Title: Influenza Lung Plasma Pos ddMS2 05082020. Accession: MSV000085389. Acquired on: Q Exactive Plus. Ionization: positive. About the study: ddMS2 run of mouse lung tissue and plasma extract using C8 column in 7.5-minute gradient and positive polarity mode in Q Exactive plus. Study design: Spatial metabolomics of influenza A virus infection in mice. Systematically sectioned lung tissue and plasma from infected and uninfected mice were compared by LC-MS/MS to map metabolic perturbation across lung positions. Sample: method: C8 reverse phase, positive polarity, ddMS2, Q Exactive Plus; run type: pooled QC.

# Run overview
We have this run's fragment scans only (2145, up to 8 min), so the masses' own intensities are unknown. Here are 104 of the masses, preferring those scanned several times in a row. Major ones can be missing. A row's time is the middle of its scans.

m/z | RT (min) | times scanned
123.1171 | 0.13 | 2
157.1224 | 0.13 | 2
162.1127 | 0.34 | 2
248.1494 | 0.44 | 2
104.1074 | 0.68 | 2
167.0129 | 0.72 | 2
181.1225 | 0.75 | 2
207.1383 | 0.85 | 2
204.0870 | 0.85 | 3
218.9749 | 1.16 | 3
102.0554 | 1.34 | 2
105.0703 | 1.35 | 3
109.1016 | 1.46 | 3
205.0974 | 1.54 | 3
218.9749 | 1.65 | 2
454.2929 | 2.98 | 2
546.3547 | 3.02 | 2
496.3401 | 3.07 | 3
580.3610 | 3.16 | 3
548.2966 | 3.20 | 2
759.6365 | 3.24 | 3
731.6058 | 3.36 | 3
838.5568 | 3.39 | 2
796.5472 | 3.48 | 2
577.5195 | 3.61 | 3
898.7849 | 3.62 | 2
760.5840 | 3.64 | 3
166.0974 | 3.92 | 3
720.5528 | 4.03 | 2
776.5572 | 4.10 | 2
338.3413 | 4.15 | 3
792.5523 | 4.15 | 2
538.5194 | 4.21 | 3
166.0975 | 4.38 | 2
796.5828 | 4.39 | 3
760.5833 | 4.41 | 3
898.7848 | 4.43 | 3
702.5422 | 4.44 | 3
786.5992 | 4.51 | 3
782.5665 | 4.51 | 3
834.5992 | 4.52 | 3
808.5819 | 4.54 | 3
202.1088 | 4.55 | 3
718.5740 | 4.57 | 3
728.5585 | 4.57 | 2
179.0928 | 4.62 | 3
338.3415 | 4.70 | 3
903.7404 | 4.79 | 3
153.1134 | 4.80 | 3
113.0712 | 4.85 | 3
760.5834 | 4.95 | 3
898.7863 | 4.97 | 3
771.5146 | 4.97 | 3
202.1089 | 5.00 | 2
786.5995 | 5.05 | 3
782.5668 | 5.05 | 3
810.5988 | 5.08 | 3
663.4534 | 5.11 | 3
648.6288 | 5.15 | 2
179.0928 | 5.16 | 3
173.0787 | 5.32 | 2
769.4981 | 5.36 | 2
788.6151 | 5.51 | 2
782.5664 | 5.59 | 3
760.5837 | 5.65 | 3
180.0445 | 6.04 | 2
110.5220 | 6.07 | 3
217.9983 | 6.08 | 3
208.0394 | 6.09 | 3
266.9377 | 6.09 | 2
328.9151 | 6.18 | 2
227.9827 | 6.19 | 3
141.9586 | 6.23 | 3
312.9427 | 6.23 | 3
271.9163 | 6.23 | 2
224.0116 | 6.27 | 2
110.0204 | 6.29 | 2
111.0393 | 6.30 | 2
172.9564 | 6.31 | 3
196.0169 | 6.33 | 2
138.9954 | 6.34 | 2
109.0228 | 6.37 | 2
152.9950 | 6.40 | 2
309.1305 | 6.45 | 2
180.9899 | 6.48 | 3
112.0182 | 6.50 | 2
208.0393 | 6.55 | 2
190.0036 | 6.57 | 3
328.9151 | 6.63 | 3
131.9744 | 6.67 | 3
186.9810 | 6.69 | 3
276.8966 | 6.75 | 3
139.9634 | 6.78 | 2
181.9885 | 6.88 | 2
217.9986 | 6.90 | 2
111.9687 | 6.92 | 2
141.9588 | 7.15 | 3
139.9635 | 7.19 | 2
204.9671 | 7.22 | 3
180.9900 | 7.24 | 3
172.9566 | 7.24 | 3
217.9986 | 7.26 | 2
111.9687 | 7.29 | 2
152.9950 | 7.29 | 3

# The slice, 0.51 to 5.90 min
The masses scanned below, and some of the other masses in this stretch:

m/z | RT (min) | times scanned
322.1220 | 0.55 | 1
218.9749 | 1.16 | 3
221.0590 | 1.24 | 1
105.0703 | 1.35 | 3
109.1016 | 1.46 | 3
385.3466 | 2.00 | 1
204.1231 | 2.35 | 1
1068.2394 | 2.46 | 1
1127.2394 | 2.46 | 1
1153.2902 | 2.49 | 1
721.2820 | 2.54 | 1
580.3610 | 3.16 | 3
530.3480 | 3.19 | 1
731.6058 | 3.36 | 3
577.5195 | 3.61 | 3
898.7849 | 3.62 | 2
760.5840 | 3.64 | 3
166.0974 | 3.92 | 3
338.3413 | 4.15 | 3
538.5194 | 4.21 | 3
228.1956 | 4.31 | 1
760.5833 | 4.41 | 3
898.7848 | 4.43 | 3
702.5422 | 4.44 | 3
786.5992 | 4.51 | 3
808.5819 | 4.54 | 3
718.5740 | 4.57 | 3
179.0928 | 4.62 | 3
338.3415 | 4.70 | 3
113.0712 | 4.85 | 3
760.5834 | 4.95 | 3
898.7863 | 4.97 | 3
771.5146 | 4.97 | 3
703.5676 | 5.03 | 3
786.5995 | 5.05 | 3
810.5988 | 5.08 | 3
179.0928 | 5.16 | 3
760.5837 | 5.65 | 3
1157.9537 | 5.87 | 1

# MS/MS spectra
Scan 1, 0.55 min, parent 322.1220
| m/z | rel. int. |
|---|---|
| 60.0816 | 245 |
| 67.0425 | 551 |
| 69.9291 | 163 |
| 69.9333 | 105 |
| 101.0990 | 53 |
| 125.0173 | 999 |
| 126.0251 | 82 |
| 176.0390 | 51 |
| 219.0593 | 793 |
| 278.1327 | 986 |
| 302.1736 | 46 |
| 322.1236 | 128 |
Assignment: Level 4: C15H19N3O3S | [M+H]+.
Fragment ions: 60.0816 C3H10N+; 125.0173 C5H5N2S+; 176.0390 C6H10NO3S+; 219.0593 C11H11N2OS+; 278.1327 C14H20N3OS+ (CO2 lost); 322.1236 C15H20N3O3S+ (precursor)

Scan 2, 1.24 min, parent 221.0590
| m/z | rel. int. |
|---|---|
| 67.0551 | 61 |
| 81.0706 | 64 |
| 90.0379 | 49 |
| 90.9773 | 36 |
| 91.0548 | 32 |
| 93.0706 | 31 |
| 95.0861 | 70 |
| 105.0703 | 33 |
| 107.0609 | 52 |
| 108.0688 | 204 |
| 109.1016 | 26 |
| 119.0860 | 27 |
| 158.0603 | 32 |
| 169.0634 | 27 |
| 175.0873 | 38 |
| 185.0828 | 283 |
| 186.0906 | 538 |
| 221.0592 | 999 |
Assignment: C10H10ClN4+; most likely C10H9ClN4 as [M+H]+. No structure assigned. Confidence 0.76.
Fragment ions: 67.0551 C5H7+; 81.0706 C6H9+; 91.0548 C7H7+; 93.0706 C7H9+; 105.0703 C8H9+; 107.0609 C6H7N2+; 108.0688 C6H8N2+•; 185.0828 C10H9N4+ (HCl lost); 186.0906 C10H10N4+•; 221.0592 C10H10ClN4+ (precursor)

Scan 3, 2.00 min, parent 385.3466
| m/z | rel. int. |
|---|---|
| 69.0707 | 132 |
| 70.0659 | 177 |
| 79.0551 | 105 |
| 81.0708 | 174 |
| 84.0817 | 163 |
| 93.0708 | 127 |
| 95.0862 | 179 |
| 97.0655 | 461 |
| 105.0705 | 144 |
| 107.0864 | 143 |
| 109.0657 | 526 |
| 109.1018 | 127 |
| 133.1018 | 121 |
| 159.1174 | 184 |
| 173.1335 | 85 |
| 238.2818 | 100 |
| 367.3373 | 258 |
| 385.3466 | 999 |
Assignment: Losses from the precursor: H2O to 367.3373. Low-mass fragments fit 173.1335 C13H17+, 159.1174 C12H15+, 133.1018 C10H13+, 109.1018 C8H13+, 109.0657 C7H9O+, 107.0864 C8H11+, 105.0705 C8H9+, 97.0655 C6H9O+, 95.0862 C7H11+, 93.0708 C7H9+, 84.0817 C5H10N+, 81.0708 C6H9+, 79.0551 C6H7+, 70.0659 C4H8N+, 69.0707 C5H9+.

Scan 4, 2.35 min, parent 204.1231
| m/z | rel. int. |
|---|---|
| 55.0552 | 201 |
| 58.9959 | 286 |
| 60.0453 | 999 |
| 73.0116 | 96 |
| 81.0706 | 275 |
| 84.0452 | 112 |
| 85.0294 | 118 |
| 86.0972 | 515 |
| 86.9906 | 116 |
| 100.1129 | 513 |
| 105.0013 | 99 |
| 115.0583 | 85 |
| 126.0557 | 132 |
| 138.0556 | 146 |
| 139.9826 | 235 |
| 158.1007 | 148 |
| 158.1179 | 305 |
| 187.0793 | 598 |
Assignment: Ion formula probably C9H18NO4+. Confidence 0.85.
Fragment ions: 55.0552 C4H7+; 60.0453 C2H6NO+; 81.0706 C6H9+; 84.0452 C4H6NO+; 85.0294 C4H5O2+; 86.0972 C5H12N+; 100.1129 C6H14N+; 126.0557 C6H8NO2+; 138.0556 C7H8NO2+; 158.1179 C8H16NO2+ (CH2O2 lost)

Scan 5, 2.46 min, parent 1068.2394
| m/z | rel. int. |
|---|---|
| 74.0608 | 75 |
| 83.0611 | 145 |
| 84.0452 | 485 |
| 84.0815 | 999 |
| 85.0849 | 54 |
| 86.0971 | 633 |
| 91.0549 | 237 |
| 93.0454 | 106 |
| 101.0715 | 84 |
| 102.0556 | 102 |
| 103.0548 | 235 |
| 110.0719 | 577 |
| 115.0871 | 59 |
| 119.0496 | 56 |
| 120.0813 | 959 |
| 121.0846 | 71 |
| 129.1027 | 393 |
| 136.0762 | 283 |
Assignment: Low-mass fragments fit 136.0762 C8H10NO+, 120.0813 C8H10N+, 115.0871 C5H11N2O+, 110.0719 C5H8N3+, 103.0548 C8H7+, 102.0556 C4H8NO2+, 101.0715 C4H9N2O+, 93.0454 C5H5N2+, 91.0549 C7H7+, 86.0971 C5H12N+, 84.0815 C5H10N+, 84.0452 C4H6NO+, 83.0611 C4H7N2+, 74.0608 C3H8NO+.

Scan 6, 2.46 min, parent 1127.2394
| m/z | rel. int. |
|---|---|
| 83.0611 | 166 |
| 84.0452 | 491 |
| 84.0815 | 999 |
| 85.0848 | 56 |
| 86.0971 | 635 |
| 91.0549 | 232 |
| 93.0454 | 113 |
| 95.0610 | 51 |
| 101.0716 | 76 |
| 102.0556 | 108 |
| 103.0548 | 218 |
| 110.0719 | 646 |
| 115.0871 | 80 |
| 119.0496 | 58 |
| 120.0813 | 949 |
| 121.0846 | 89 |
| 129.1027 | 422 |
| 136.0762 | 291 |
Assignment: Low-mass fragments fit 120.0813 C8H10N+, 115.0871 C5H11N2O+, 110.0719 C5H8N3+, 103.0548 C8H7+, 102.0556 C4H8NO2+, 101.0716 C4H9N2O+, 95.0610 C5H7N2+, 93.0454 C5H5N2+, 91.0549 C7H7+, 86.0971 C5H12N+, 84.0815 C5H10N+, 84.0452 C4H6NO+, 83.0611 C4H7N2+.

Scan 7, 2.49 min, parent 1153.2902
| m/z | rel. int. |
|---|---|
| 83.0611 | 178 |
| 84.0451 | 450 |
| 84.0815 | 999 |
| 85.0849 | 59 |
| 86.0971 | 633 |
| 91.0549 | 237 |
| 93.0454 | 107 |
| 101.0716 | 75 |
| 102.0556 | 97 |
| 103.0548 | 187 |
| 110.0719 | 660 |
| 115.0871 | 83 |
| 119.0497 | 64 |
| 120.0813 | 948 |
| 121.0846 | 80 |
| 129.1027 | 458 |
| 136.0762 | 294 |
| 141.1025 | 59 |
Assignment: Low-mass fragments fit 120.0813 C8H10N+, 115.0871 C5H11N2O+, 110.0719 C5H8N3+, 103.0548 C8H7+, 102.0556 C4H8NO2+, 101.0716 C4H9N2O+, 93.0454 C5H5N2+, 91.0549 C7H7+, 86.0971 C5H12N+, 84.0815 C5H10N+, 84.0451 C4H6NO+, 83.0611 C4H7N2+.

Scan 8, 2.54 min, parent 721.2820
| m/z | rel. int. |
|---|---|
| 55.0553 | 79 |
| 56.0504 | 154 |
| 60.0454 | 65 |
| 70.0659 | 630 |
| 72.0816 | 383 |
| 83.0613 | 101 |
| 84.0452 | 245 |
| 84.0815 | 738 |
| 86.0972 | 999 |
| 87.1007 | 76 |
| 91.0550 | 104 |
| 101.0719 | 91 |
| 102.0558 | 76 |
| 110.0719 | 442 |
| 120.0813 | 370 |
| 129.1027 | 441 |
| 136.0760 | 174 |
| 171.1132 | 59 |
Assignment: Low-mass fragments fit 120.0813 C8H10N+, 110.0719 C5H8N3+, 102.0558 C4H8NO2+, 101.0719 C4H9N2O+, 91.0550 C7H7+, 86.0972 C5H12N+, 84.0815 C5H10N+, 84.0452 C4H6NO+, 83.0613 C4H7N2+, 72.0816 C4H10N+, 70.0659 C4H8N+, 60.0454 C2H6NO+, 56.0504 C3H6N+.

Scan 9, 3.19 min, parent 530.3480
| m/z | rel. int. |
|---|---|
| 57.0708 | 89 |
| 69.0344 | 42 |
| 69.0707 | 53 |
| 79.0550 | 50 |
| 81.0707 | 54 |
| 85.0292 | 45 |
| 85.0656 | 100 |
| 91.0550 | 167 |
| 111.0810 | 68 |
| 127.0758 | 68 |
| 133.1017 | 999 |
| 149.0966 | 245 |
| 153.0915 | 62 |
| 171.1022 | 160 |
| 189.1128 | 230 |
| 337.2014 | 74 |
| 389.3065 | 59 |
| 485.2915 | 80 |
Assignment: C31H48NO6+; most likely C31H44O6 as [M+NH4]+. No structure assigned. Confidence 0.90. Class: Benzene and substituted derivatives.
Fragment ions: 57.0708 C4H9+; 69.0344 C4H5O+; 69.0707 C5H9+; 79.0550 C6H7+; 81.0707 C6H9+; 85.0292 C4H5O2+; 85.0656 C5H9O+; 91.0550 C7H7+; 111.0810 C7H11O+; 127.0758 C7H11O2+; 133.1017 C10H13+; 149.0966 C10H13O+; 153.0915 C9H13O2+; 171.1022 C9H15O3+; 189.1128 C9H17O4+; 389.3065 C25H41O3+; 485.2915 C29H41O6+ (C2H7N lost)

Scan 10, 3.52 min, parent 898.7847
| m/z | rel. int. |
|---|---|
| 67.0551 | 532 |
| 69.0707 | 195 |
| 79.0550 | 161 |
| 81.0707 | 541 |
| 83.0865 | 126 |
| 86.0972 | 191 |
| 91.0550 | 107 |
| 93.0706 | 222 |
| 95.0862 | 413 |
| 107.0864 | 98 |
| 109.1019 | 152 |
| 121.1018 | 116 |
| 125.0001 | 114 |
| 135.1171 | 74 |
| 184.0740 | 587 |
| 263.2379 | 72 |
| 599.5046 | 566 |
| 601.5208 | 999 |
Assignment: Formula only (level 4): ion C57H104NO6+; adduct uncertain.
Fragment ions: 67.0551 C5H7+; 69.0707 C5H9+; 79.0550 C6H7+; 81.0707 C6H9+; 83.0865 C6H11+; 86.0972 C5H12N+; 91.0550 C7H7+; 93.0706 C7H9+; 95.0862 C7H11+; 107.0864 C8H11+; 109.1019 C8H13+; 121.1018 C9H13+; 135.1171 C10H15+; 263.2379 C18H31O+; 599.5046 C39H67O4+; 601.5208 C39H69O4+

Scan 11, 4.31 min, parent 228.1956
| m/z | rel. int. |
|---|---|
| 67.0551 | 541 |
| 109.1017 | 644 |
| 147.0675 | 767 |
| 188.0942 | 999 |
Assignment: Ion formula probably C13H26NO2+. Some main peaks are unassigned, so the spectrum may be mixed.

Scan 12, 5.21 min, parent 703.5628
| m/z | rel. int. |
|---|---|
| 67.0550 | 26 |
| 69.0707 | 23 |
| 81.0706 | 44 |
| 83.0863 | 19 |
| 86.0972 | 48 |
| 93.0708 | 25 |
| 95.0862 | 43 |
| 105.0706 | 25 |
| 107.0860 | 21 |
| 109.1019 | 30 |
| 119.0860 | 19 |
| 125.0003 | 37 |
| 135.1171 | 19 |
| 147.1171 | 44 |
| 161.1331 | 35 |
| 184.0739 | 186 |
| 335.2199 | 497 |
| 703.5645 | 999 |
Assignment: Low-mass fragments fit 161.1331 C12H17+, 147.1171 C11H15+, 109.1019 C8H13+, 105.0706 C8H9+, 95.0862 C7H11+, 93.0708 C7H9+, 86.0972 C5H12N+, 81.0706 C6H9+, 67.0550 C5H7+.

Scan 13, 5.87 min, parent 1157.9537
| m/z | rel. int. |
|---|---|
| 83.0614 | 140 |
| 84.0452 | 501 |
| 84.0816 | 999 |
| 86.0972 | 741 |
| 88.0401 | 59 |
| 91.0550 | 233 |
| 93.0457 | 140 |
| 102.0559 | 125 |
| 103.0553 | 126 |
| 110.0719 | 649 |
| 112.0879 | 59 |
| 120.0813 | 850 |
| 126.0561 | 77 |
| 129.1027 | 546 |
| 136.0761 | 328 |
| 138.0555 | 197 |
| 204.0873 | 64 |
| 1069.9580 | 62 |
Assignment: Low-mass fragments fit 138.0555 C7H8NO2+, 126.0561 C6H8NO2+, 120.0813 C8H10N+, 110.0719 C5H8N3+, 103.0553 C8H7+, 102.0559 C4H8NO2+, 93.0457 C5H5N2+, 91.0550 C7H7+, 88.0401 C3H6NO2+, 86.0972 C5H12N+, 84.0816 C5H10N+, 84.0452 C4H6NO+, 83.0614 C4H7N2+.

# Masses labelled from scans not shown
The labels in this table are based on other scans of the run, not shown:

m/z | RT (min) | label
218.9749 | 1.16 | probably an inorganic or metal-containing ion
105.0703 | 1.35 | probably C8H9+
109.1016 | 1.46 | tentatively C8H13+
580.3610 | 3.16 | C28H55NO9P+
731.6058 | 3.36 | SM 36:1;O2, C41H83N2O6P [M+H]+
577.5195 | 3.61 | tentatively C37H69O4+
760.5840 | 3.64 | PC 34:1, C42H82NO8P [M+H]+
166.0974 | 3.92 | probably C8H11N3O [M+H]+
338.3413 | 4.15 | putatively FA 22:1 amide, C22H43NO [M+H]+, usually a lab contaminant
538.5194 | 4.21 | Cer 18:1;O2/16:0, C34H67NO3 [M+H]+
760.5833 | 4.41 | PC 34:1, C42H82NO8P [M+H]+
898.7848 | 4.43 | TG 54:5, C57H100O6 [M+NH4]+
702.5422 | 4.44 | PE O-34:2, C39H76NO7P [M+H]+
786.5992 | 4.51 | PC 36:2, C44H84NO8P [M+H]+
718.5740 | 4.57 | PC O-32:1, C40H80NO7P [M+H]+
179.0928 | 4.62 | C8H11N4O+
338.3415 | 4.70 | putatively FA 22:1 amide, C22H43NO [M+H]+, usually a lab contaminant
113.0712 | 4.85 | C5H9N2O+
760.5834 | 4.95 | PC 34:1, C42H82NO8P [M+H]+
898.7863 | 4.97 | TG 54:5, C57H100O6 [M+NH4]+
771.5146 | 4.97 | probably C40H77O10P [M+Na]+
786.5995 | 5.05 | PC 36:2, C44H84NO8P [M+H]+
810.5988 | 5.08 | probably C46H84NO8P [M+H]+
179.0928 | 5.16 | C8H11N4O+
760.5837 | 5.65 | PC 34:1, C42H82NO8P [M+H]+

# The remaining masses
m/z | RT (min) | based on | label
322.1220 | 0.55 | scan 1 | probably C15H19N3O3S [M+H]+
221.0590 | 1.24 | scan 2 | probably C10H9ClN4 [M+H]+
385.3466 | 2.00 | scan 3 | unassigned
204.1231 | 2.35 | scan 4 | tentatively C9H18NO4+
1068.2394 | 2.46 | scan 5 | unassigned
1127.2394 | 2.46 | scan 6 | unassigned
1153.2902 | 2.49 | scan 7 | unassigned
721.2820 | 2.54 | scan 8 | unassigned
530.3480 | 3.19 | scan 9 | probably C31H44O6 [M+NH4]+
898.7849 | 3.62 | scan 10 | C57H104NO6+
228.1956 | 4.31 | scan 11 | tentatively C13H26NO2+ (the spectrum may be mixed)
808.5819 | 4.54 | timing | probably [M+Na]+ of the molecule that gives 786.5992 (PC 36:2)
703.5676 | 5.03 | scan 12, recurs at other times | unassigned (perhaps background, or a peak's tail)
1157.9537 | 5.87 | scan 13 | unassigned

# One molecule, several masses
- At 4.51 min, 2 masses probably come from one molecule, PC 36:2 (C44H84NO8P): 786.5992 [M+H]+ and 808.5819 [M+Na]+.